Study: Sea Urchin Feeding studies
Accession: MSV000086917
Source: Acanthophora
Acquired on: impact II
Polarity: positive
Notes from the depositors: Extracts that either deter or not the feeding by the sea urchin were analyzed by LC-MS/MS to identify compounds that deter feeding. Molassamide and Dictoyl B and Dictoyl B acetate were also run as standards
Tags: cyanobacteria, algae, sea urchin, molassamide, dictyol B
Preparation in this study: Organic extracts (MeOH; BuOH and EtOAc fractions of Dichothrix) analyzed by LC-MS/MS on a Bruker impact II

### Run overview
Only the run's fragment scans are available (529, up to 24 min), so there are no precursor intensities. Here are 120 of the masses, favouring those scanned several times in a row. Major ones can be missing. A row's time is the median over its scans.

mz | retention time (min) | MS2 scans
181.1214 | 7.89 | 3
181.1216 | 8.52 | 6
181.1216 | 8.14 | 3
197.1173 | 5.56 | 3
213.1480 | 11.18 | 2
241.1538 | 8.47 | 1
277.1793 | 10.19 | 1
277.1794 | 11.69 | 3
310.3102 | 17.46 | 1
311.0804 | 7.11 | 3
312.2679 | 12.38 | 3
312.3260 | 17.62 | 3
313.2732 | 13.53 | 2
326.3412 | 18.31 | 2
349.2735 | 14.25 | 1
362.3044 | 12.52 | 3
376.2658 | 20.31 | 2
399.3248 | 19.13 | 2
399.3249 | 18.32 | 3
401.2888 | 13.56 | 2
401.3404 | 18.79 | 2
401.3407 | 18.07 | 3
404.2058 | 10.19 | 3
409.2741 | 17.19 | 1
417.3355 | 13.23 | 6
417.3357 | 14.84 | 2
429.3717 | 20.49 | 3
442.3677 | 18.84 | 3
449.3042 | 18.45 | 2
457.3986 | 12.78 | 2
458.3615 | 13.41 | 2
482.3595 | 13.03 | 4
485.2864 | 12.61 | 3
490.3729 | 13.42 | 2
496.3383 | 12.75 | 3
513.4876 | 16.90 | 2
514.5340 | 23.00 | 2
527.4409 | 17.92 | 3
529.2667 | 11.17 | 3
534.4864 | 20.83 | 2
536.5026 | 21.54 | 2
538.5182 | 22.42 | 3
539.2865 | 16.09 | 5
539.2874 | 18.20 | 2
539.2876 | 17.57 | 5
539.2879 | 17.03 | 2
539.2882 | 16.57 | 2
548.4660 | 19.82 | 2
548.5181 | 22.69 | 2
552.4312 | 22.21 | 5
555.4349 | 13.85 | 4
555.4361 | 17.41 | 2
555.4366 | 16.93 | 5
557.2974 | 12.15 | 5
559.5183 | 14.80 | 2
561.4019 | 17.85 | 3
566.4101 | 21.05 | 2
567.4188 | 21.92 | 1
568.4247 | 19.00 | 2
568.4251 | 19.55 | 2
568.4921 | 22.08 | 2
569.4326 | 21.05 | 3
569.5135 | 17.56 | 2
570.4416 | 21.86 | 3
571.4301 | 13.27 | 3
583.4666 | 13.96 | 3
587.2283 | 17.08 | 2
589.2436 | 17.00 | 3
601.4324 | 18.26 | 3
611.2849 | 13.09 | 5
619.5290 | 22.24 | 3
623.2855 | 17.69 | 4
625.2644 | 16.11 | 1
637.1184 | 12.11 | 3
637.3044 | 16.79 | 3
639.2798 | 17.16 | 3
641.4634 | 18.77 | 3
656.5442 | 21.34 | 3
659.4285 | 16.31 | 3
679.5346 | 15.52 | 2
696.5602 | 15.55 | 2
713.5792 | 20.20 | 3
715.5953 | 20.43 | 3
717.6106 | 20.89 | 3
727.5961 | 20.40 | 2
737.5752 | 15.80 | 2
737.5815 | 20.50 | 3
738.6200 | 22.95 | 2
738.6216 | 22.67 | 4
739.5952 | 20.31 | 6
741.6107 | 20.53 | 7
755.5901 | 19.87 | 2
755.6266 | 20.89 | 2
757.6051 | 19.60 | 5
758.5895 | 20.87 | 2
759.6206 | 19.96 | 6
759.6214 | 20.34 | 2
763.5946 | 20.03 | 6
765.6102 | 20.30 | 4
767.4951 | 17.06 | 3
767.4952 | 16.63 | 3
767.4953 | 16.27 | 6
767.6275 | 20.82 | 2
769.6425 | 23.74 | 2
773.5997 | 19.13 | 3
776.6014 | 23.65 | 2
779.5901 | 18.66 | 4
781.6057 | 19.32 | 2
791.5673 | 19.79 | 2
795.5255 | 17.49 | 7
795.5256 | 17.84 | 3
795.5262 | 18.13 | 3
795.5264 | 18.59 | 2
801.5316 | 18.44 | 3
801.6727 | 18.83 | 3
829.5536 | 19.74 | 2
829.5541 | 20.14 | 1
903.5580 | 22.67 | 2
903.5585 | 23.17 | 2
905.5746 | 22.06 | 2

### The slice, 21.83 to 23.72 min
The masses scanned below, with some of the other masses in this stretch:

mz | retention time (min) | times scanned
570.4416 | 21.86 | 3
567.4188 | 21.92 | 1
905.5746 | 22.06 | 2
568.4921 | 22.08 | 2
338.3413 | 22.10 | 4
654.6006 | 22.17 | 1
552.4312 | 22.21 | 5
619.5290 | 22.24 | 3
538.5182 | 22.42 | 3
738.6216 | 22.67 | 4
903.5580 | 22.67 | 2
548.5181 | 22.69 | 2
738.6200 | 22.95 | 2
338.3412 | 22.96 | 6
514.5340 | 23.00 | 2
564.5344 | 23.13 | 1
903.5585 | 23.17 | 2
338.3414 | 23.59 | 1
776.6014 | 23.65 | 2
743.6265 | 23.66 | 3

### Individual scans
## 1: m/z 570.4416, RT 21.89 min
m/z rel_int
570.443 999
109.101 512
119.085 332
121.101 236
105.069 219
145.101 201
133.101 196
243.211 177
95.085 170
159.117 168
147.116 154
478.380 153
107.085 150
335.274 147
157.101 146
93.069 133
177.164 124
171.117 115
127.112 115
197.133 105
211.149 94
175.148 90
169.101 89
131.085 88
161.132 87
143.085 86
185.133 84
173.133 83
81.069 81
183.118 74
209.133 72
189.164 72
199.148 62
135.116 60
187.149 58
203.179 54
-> Fragments with one fitting formula: 173.133 C13H17+, 171.117 C13H15+, 169.101 C13H13+, 161.132 C12H17+, 159.117 C12H15+, 157.101 C12H13+, 147.116 C11H15+, 145.101 C11H13+, 143.085 C11H11+, 135.116 C10H15+, 133.101 C10H13+, 131.085 C10H11+, 127.112 C8H15O+, 121.101 C9H13+, 119.085 C9H11+, 109.101 C8H13+, 107.085 C8H11+, 105.069 C8H9+, 95.085 C7H11+, 93.069 C7H9+, 81.069 C6H9+. Candidate ion formulas, none certain: C38H56N3O+ 0.17. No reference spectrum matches.

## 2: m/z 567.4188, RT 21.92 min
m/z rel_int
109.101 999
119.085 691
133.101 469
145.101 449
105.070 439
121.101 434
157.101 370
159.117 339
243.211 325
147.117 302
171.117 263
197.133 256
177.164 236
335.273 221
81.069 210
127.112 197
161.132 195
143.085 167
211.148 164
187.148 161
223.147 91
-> Tentative composition C40H55O2+. The call may need more than this one scan. (p = 0.60).
Assigned peaks:
335.273 = C25H35+
243.211 = C18H27+
223.147 = C17H19+
211.148 = C16H19+
197.133 = C15H17+
187.148 = C14H19+
177.164 = C13H21+
171.117 = C13H15+
161.132 = C12H17+
159.117 = C12H15+
157.101 = C12H13+
147.117 = C11H15+
145.101 = C11H13+
143.085 = C11H11+
133.101 = C10H13+
127.112 = C8H15O+
121.101 = C9H13+
119.085 = C9H11+
109.101 = C8H13+
105.070 = C8H9+
81.069 = C6H9+

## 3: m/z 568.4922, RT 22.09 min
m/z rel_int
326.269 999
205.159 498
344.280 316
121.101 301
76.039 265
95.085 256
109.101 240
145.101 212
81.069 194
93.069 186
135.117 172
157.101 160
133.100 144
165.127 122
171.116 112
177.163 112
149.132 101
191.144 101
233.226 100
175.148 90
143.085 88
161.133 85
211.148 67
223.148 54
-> Tentative composition C34H66NO5+. (p = 0.56).
Assigned peaks:
344.280 = C19H38NO4+
326.269 = C19H36NO3+
233.226 = C17H29+
223.148 = C17H19+
211.148 = C16H19+
205.159 = C14H21O+
177.163 = C13H21+
175.148 = C13H19+
171.116 = C13H15+
165.127 = C11H17O+
161.133 = C12H17+
157.101 = C12H13+
149.132 = C11H17+
145.101 = C11H13+
143.085 = C11H11+
135.117 = C10H15+
133.100 = C10H13+
121.101 = C9H13+
109.101 = C8H13+
95.085 = C7H11+
93.069 = C7H9+
81.069 = C6H9+

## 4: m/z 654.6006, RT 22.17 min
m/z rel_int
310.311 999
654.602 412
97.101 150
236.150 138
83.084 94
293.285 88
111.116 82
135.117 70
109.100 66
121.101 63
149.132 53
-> Tentative composition C40H80NO5+. (p = 0.81).
Assigned peaks:
654.602 = C40H80NO5+ (precursor)
310.311 = C20H40NO+
293.285 = C20H37O+
236.150 = C10H22NO5+
149.132 = C11H17+
121.101 = C9H13+
111.116 = C8H15+
109.100 = C8H13+
97.101 = C7H13+
83.084 = C6H11+

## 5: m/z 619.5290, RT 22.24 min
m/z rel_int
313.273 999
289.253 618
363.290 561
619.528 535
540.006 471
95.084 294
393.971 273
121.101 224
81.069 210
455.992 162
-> Likely formula C39H70O5 ([M+H]+, ion C39H71O5+). (p = 0.98). Likely class: Glycerolipids.
Assigned peaks:
619.528 = C39H71O5+ (precursor)
363.290 = C23H39O3+
313.273 = C19H37O3+
289.253 = C20H33O+
121.101 = C9H13+
95.084 = C7H11+
81.069 = C6H9+

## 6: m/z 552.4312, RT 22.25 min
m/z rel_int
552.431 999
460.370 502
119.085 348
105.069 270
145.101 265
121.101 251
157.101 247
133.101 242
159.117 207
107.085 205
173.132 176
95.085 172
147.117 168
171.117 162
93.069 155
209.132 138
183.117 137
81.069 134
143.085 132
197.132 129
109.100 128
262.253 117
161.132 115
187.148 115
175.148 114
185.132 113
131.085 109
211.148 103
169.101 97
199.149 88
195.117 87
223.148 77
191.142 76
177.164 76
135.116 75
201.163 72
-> Fragments with one fitting formula: 173.132 C13H17+, 171.117 C13H15+, 169.101 C13H13+, 161.132 C12H17+, 159.117 C12H15+, 157.101 C12H13+, 147.117 C11H15+, 145.101 C11H13+, 143.085 C11H11+, 135.116 C10H15+, 133.101 C10H13+, 131.085 C10H11+, 121.101 C9H13+, 119.085 C9H11+, 109.100 C8H13+, 107.085 C8H11+, 105.069 C8H9+, 95.085 C7H11+, 93.069 C7H9+. No confident formula. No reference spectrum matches.

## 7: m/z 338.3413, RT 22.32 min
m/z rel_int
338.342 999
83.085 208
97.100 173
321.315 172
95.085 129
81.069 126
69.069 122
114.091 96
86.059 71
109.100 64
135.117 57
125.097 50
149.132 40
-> Tentatively the lipid FA 22:1 amide (C22H43NO, [M+H]+). (p = 0.55).
Assigned peaks:
338.342 = C22H44NO+ (precursor)
321.315 = C22H41O+ loss of NH3
149.132 = C11H17+
135.117 = C10H15+
114.091 = C6H12NO+
109.100 = C8H13+
97.100 = C7H13+
95.085 = C7H11+
83.085 = C6H11+
81.069 = C6H9+
69.069 = C5H9+

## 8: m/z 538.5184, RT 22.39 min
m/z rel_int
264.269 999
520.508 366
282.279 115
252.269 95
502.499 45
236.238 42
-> Lipid: Cer 18:1;O2/16:0 (C34H67NO3, [M+H]+).
Assigned peaks:
520.508 = C34H66NO2+ loss of H2O
502.499 = C34H64NO+ loss of 2 H2O
282.279 = C18H36NO+
264.269 = C18H34N+
236.238 = C16H30N+

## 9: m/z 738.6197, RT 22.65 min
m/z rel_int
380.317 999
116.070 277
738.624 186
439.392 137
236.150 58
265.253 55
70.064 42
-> Level 3: DGTS 34:1 | C44H83NO7 | [M+H]+. Only the total of carbons and double bonds is known.
Assigned peaks:
738.624 = C44H84NO7+ (precursor)
380.317 = C23H42NO3+
265.253 = C18H33O+
116.070 = C5H10NO2+

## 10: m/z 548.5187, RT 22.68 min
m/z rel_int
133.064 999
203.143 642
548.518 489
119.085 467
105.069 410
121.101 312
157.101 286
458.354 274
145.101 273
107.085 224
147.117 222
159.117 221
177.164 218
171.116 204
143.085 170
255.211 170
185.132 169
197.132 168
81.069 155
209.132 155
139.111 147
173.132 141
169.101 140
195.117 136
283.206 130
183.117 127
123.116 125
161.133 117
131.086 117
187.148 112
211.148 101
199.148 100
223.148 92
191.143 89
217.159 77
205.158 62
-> Fragments with one fitting formula: 173.132 C13H17+, 171.116 C13H15+, 169.101 C13H13+, 159.117 C12H15+, 157.101 C12H13+, 147.117 C11H15+, 145.101 C11H13+, 143.085 C11H11+, 139.111 C9H15O+, 131.086 C10H11+, 123.116 C9H15+, 121.101 C9H13+, 119.085 C9H11+, 107.085 C8H11+, 105.069 C8H9+, 81.069 C6H9+. No confident formula. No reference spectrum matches.

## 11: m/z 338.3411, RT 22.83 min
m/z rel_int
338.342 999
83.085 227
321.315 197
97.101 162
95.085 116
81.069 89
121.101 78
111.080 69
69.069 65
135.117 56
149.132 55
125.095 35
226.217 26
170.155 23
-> Level 3: C22H43NO | [M+H]+ | FA 22:1 amide or isomer.
Assigned peaks:
338.342 = C22H44NO+ (precursor)
321.315 = C22H41O+ loss of NH3
149.132 = C11H17+
135.117 = C10H15+
125.095 = C8H13O+
121.101 = C9H13+
111.080 = C7H11O+
97.101 = C7H13+
95.085 = C7H11+
83.085 = C6H11+
81.069 = C6H9+
69.069 = C5H9+

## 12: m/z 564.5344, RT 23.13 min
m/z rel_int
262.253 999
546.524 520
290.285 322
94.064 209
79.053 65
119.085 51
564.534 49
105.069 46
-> Likely formula C36H69NO3 ([M+H]+, ion C36H70NO3+). (p = 0.94). Likely class: Fatty Acyls.
Assigned peaks:
564.534 = C36H70NO3+ (precursor)
546.524 = C36H68NO2+ loss of H2O
262.253 = C18H32N+
119.085 = C9H11+
105.069 = C8H9+
94.064 = C6H8N+
79.053 = C6H7+

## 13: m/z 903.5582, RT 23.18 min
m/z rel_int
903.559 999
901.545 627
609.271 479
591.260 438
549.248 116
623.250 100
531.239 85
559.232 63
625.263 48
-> Tentative composition C55H75N4O7+. (p = 0.64). Likely class: Tetrapyrroles and derivatives.
Assigned peaks:
903.559 = C55H75N4O7+ (precursor)
625.263 = C35H37N4O7+
623.250 = C35H35N4O7+
609.271 = C35H37N4O6+
591.260 = C35H35N4O5+
559.232 = C34H31N4O4+
549.248 = C33H33N4O4+
531.239 = C33H31N4O3+

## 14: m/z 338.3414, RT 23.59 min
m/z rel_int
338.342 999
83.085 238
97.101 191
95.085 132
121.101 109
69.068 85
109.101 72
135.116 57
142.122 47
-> Tentatively the lipid FA 22:1 amide (C22H43NO, [M+H]+). (p = 0.52).
Assigned peaks:
338.342 = C22H44NO+ (precursor)
142.122 = C8H16NO+ loss of C14H28
135.116 = C10H15+
121.101 = C9H13+
109.101 = C8H13+
97.101 = C7H13+
95.085 = C7H11+
83.085 = C6H11+

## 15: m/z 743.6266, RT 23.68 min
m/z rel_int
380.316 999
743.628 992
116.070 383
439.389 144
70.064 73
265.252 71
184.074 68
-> Fragments with one fitting formula: 116.070 C5H10NO2+, 70.064 C4H8N+. No confident formula. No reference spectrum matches.

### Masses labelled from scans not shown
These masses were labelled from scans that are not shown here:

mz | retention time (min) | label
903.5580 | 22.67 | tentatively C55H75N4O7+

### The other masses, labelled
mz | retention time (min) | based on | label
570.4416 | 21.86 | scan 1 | not assigned
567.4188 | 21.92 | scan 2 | tentatively C40H55O2+
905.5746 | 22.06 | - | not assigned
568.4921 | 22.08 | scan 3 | tentatively C34H66NO5+
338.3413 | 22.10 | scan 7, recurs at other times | tentatively FA 22:1 amide, C22H43NO [M+H]+, usually a lab contaminant (perhaps background, or a peak's tail)
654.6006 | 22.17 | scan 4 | tentatively C40H80NO5+
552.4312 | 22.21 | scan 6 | not assigned
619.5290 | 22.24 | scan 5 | probably C39H70O5 [M+H]+
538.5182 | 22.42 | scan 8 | Cer 18:1;O2/16:0, C34H67NO3 [M+H]+
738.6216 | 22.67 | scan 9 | DGTS 34:1, C44H83NO7 [M+H]+
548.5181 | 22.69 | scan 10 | not assigned
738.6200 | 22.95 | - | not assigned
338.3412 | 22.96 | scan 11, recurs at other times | tentatively FA 22:1 amide or an isomer, C22H43NO [M+H]+, usually a lab contaminant (perhaps background, or a peak's tail)
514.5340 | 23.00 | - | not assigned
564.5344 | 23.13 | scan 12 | probably C36H69NO3 [M+H]+
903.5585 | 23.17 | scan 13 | tentatively C55H75N4O7+
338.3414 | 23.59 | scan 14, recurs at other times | tentatively FA 22:1 amide, C22H43NO [M+H]+, usually a lab contaminant (perhaps background, or a peak's tail)
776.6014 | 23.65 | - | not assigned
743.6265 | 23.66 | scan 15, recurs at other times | not assigned (perhaps background, or a peak's tail)